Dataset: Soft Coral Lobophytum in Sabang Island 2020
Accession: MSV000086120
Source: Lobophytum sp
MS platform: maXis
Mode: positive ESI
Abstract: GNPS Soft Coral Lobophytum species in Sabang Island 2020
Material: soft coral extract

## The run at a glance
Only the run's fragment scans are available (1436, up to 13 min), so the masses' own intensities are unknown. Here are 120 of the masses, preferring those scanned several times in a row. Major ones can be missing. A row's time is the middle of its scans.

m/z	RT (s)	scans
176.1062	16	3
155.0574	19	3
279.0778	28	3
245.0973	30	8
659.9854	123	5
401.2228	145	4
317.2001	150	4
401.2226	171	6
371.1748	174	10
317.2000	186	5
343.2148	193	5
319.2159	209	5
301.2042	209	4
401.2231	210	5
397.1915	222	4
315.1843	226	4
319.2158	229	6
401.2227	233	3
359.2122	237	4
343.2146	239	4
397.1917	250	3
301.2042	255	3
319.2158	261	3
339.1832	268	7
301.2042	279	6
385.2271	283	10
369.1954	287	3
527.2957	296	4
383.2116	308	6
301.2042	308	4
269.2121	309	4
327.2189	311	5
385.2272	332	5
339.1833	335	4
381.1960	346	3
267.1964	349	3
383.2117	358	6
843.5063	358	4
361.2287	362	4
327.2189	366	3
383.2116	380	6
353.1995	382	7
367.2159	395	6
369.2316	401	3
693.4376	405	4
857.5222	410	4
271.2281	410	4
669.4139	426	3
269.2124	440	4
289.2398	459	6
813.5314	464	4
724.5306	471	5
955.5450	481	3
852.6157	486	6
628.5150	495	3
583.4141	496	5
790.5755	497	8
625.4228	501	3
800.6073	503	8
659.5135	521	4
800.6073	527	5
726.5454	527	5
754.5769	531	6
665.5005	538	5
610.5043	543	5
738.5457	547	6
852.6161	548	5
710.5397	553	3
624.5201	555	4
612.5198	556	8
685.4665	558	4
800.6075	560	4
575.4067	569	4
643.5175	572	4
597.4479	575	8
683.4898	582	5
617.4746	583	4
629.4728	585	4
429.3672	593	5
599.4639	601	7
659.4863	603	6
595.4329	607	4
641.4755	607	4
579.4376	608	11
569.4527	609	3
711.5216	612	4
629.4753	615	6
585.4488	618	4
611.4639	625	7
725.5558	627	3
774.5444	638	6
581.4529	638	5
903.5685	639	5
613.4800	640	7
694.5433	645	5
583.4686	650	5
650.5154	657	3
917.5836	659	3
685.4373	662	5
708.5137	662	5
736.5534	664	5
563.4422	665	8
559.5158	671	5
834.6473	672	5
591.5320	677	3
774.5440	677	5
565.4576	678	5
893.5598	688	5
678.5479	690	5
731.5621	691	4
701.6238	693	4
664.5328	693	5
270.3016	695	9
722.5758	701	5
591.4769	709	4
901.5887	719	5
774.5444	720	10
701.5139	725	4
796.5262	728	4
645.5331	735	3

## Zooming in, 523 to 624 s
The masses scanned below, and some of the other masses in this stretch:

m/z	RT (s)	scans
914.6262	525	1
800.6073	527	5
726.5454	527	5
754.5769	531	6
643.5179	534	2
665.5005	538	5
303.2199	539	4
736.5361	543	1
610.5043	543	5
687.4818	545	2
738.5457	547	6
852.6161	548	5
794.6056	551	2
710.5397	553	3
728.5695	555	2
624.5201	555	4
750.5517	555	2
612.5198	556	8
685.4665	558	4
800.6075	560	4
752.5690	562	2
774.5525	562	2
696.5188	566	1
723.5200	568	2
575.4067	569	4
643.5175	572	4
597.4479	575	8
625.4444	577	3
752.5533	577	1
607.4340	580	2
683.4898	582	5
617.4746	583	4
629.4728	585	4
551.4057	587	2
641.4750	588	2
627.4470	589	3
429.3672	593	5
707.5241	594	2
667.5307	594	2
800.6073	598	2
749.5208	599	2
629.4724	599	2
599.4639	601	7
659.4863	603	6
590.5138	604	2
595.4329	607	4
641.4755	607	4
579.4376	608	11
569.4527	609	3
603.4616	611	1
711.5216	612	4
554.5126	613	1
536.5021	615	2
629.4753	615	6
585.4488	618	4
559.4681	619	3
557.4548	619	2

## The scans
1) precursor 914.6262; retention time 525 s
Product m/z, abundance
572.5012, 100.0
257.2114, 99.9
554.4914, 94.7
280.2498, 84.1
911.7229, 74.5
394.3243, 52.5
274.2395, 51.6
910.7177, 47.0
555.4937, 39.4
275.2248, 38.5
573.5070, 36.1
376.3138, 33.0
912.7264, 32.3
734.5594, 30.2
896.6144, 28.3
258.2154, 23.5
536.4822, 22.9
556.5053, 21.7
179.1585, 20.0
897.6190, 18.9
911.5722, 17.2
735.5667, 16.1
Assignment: Neutral losses: H2O to 896.6144, C6H12O6 to 734.5594. No confident formula. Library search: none.

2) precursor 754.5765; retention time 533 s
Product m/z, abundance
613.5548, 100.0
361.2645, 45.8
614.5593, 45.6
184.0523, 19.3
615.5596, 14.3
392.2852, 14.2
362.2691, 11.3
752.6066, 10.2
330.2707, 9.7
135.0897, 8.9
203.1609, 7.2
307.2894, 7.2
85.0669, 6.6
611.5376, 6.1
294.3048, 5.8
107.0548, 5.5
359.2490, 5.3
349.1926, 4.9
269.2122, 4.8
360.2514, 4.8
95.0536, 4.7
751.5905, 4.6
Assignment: Tentative composition C43H81NO7P+. (p = 0.52).
Annotated peaks:
- 349.1926 C20H30O3P+
- 613.5548 C41H73O3+ (C2H8NO4P lost)

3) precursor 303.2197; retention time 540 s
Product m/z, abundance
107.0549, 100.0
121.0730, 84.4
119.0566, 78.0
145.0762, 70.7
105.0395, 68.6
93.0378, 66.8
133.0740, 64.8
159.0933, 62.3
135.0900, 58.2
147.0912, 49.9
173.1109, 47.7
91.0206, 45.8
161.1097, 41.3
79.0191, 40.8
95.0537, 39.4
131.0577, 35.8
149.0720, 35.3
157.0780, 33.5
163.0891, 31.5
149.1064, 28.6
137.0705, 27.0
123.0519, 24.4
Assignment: Low-mass fragments fit 145.0762 C9H9N2+. No confident formula. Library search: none.

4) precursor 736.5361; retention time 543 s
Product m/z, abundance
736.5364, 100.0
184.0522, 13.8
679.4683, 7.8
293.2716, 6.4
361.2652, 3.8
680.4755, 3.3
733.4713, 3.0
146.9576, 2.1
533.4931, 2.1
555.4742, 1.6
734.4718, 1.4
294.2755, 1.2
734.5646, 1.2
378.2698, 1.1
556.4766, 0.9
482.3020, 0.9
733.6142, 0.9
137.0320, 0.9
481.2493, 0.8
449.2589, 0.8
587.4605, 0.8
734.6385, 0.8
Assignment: Likely the lipid HexCer 34:2;O3 (C40H75NO9, [M+Na]+). This ion alone may not settle the call. (p = 0.74).
Annotated peaks:
- 184.0522 C12H8O2+•
- 533.4931 C35H65O3+
- 555.4742 C35H64NaO3+ (C5H11NO6 lost)
- 736.5364 C40H75NNaO9+ precursor

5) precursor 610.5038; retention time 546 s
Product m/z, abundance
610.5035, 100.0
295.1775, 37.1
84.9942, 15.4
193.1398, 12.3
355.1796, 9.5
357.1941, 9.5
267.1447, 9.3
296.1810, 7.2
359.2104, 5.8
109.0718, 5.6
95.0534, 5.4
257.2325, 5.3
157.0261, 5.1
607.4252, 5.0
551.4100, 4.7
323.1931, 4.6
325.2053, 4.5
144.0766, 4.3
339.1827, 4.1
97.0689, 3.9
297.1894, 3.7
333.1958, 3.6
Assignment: Low-mass fragments fit 144.0766 C5H10N3O2+. No confident formula. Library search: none.

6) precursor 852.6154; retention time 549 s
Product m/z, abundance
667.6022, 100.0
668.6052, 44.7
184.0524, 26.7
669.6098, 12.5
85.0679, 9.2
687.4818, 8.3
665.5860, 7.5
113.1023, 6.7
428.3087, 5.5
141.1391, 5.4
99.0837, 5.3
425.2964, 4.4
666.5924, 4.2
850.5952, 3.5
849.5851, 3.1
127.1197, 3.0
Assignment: Tentative composition C48H87NO9P+. (p = 0.52).
Annotated peaks:
- 667.6022 C45H79O3+ (C3H8NO6P lost)

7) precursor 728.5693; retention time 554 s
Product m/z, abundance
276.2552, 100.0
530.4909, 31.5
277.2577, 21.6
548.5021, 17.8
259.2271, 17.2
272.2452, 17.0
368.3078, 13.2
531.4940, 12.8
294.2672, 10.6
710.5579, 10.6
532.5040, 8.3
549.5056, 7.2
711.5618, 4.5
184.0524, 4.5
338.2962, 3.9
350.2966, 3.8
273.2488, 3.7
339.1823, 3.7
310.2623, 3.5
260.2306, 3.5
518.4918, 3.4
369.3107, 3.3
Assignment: Tentative composition C41H78NO9+. A better scan would help confirm this.

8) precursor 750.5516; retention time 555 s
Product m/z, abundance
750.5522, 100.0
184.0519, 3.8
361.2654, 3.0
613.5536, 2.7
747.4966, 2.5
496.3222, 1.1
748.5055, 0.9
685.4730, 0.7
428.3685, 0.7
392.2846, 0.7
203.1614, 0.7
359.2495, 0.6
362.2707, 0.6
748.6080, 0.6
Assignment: Tentative composition C41H77NNaO9+. This ion alone may not settle the call.

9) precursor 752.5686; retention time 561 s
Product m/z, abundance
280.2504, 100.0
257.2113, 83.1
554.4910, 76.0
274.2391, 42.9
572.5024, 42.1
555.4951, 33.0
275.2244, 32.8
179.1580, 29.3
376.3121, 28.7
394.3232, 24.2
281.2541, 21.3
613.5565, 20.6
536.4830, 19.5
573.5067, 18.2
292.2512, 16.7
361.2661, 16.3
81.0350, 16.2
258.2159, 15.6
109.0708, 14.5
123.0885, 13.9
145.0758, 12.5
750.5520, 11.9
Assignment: Neutral losses: C6H12O6 to 572.5024. Low-mass fragments fit 145.0758 C9H9N2+. No confident formula. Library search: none.

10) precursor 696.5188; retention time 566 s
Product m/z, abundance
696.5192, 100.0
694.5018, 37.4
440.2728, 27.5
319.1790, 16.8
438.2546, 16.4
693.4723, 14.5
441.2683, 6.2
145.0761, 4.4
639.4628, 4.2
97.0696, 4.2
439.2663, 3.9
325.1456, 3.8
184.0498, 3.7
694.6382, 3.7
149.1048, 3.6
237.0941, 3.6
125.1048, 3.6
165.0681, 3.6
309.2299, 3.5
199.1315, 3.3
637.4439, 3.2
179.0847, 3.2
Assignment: Low-mass fragments fit 145.0761 C9H9N2+. No confident formula. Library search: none.

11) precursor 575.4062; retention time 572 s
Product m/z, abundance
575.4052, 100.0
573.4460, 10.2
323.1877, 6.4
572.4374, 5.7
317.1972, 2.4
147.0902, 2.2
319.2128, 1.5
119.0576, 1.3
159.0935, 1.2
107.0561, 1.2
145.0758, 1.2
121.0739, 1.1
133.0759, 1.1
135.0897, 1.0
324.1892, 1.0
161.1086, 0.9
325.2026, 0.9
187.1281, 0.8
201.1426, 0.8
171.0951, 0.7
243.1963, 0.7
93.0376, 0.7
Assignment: Low-mass fragments fit 145.0758 C9H9N2+, 133.0759 C8H9N2+. No confident formula. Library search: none.

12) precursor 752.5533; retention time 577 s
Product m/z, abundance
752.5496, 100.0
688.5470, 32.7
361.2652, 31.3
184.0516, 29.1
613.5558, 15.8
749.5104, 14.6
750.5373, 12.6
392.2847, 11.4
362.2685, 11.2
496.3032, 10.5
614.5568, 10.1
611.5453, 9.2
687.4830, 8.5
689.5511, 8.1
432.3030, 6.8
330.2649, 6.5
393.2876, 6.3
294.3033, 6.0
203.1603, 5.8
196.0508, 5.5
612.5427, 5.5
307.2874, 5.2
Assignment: No confident formula. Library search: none.

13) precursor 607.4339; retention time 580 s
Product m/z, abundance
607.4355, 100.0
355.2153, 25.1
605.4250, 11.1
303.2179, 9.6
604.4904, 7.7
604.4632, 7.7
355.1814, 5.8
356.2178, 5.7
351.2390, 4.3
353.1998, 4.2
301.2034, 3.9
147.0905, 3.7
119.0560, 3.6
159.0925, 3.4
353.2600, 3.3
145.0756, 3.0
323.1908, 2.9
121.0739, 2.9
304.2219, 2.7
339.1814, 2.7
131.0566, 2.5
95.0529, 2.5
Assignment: Low-mass fragments fit 145.0756 C9H9N2+. No confident formula. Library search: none.

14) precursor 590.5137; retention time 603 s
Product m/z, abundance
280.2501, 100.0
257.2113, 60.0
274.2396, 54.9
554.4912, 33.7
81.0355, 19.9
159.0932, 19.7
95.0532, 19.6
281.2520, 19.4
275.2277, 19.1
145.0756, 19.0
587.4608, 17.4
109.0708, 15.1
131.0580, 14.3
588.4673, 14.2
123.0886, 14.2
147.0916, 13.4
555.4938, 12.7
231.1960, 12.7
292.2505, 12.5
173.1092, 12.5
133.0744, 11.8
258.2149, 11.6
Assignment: Neutral losses: 2 H2O to 554.4912. Low-mass fragments fit 145.0756 C9H9N2+. No confident formula. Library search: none.

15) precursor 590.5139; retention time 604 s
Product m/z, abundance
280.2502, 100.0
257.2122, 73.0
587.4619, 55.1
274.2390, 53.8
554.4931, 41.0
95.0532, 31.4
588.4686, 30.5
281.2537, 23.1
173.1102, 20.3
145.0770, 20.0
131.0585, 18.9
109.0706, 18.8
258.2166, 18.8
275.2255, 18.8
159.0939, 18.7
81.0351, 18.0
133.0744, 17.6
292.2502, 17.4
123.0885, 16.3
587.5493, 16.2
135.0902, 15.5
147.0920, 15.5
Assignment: No confident formula. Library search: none.

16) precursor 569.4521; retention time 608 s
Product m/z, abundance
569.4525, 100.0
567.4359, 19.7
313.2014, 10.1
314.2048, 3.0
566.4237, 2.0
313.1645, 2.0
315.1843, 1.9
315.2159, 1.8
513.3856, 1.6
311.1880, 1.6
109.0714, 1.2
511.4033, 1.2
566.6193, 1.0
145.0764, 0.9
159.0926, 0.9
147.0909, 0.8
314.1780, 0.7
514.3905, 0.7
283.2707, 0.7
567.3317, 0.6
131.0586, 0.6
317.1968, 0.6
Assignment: Formula candidates: C32H61N2O6+, score 0.14. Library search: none.

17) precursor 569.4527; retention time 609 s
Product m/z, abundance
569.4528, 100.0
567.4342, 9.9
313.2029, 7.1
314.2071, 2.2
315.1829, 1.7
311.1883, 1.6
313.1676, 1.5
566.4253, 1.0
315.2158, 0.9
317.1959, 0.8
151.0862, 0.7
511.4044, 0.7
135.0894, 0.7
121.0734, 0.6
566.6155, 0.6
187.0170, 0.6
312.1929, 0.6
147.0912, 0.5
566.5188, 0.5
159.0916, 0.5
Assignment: Low-mass fragments fit 159.0916 C10H11N2+, 151.0862 C8H11N2O+. No confident formula. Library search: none.

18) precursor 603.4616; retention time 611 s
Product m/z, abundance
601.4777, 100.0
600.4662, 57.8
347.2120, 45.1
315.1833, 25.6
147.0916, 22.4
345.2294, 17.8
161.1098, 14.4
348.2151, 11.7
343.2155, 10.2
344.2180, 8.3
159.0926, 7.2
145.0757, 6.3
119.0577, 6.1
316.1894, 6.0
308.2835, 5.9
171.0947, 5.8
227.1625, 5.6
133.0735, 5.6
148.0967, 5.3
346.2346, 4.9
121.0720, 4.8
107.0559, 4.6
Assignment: Low-mass fragments fit 145.0757 C9H9N2+. No confident formula. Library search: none.

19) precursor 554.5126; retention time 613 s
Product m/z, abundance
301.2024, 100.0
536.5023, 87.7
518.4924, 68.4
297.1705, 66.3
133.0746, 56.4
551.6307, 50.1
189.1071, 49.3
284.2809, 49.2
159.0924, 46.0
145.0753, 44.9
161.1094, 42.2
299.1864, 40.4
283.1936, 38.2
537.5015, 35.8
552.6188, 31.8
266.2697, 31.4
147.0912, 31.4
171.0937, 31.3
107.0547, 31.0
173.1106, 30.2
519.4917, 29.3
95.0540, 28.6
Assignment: No confident formula. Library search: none.

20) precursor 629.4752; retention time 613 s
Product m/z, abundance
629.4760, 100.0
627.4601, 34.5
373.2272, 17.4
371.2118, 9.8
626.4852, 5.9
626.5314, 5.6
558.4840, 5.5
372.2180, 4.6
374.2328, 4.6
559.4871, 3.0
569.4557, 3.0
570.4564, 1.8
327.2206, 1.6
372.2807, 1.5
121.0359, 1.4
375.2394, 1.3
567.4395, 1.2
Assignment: Tentative composition C37H66NaO6+.

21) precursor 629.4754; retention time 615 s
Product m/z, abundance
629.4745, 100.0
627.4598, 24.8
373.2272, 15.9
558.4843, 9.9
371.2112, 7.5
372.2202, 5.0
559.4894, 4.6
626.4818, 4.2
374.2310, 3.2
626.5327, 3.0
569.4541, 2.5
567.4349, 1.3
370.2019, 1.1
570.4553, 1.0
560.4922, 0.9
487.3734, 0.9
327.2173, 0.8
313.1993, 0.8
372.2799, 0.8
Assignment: Tentative composition C37H66NaO6+.

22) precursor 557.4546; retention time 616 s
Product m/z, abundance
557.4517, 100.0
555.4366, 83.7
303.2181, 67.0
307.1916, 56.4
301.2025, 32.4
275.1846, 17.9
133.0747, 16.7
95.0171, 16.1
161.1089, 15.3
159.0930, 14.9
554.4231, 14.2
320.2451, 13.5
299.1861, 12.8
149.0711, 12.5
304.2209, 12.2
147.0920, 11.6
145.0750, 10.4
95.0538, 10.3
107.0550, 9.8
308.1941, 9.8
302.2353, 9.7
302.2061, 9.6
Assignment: No confident formula. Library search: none.

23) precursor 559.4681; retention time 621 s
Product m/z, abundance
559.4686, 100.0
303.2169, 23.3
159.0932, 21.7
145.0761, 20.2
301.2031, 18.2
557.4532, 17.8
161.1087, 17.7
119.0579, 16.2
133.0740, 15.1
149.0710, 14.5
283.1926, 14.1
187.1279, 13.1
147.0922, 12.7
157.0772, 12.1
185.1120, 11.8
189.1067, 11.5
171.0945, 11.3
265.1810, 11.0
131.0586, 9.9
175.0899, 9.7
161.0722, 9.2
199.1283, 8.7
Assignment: Low-mass fragments fit 145.0761 C9H9N2+. No confident formula. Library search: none.

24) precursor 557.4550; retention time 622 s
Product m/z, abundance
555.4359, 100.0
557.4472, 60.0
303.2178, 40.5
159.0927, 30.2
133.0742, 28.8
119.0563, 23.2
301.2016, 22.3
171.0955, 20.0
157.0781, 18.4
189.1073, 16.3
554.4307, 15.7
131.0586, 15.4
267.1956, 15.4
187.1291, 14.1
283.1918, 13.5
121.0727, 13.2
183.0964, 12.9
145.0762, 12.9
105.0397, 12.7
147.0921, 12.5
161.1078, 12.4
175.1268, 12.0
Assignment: Low-mass fragments fit 161.1078 C10H13N2+, 145.0762 C9H9N2+. No confident formula. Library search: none.

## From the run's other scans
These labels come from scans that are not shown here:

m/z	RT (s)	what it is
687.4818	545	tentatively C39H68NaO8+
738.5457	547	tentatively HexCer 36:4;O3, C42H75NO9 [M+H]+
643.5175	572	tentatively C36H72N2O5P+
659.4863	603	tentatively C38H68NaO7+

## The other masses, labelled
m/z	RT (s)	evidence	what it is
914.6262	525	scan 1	not assigned
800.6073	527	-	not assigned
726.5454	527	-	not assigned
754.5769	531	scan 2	tentatively C43H81NO7P+
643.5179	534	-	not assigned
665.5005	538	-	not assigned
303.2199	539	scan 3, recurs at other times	not assigned (perhaps background, or a peak's tail)
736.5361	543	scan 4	likely HexCer 34:2;O3, C40H75NO9 [M+Na]+
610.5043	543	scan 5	not assigned
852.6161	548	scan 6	tentatively C48H87NO9P+
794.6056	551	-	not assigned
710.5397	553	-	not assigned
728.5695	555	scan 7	tentatively C41H78NO9+
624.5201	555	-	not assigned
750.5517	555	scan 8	tentatively C41H77NNaO9+
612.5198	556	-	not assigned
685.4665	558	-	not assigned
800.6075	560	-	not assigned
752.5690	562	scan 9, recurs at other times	not assigned (perhaps background, or a peak's tail)
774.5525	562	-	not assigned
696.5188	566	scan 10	not assigned
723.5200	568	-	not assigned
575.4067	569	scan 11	not assigned
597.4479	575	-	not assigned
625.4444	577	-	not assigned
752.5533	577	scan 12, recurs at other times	not assigned (perhaps background, or a peak's tail)
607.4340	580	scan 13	not assigned
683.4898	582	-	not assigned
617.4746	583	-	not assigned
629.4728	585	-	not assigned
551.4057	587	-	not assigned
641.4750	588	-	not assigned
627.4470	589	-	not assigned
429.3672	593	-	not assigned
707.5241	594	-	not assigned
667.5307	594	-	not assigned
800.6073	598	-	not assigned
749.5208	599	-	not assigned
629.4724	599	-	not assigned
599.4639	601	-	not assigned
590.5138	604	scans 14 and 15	not assigned
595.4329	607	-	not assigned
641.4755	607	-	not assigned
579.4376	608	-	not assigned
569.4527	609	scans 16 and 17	not assigned
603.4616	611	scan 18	not assigned
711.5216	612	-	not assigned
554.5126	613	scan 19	not assigned
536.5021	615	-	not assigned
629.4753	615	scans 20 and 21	tentatively C37H66NaO6+
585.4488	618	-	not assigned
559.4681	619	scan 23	not assigned
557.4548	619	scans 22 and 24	not assigned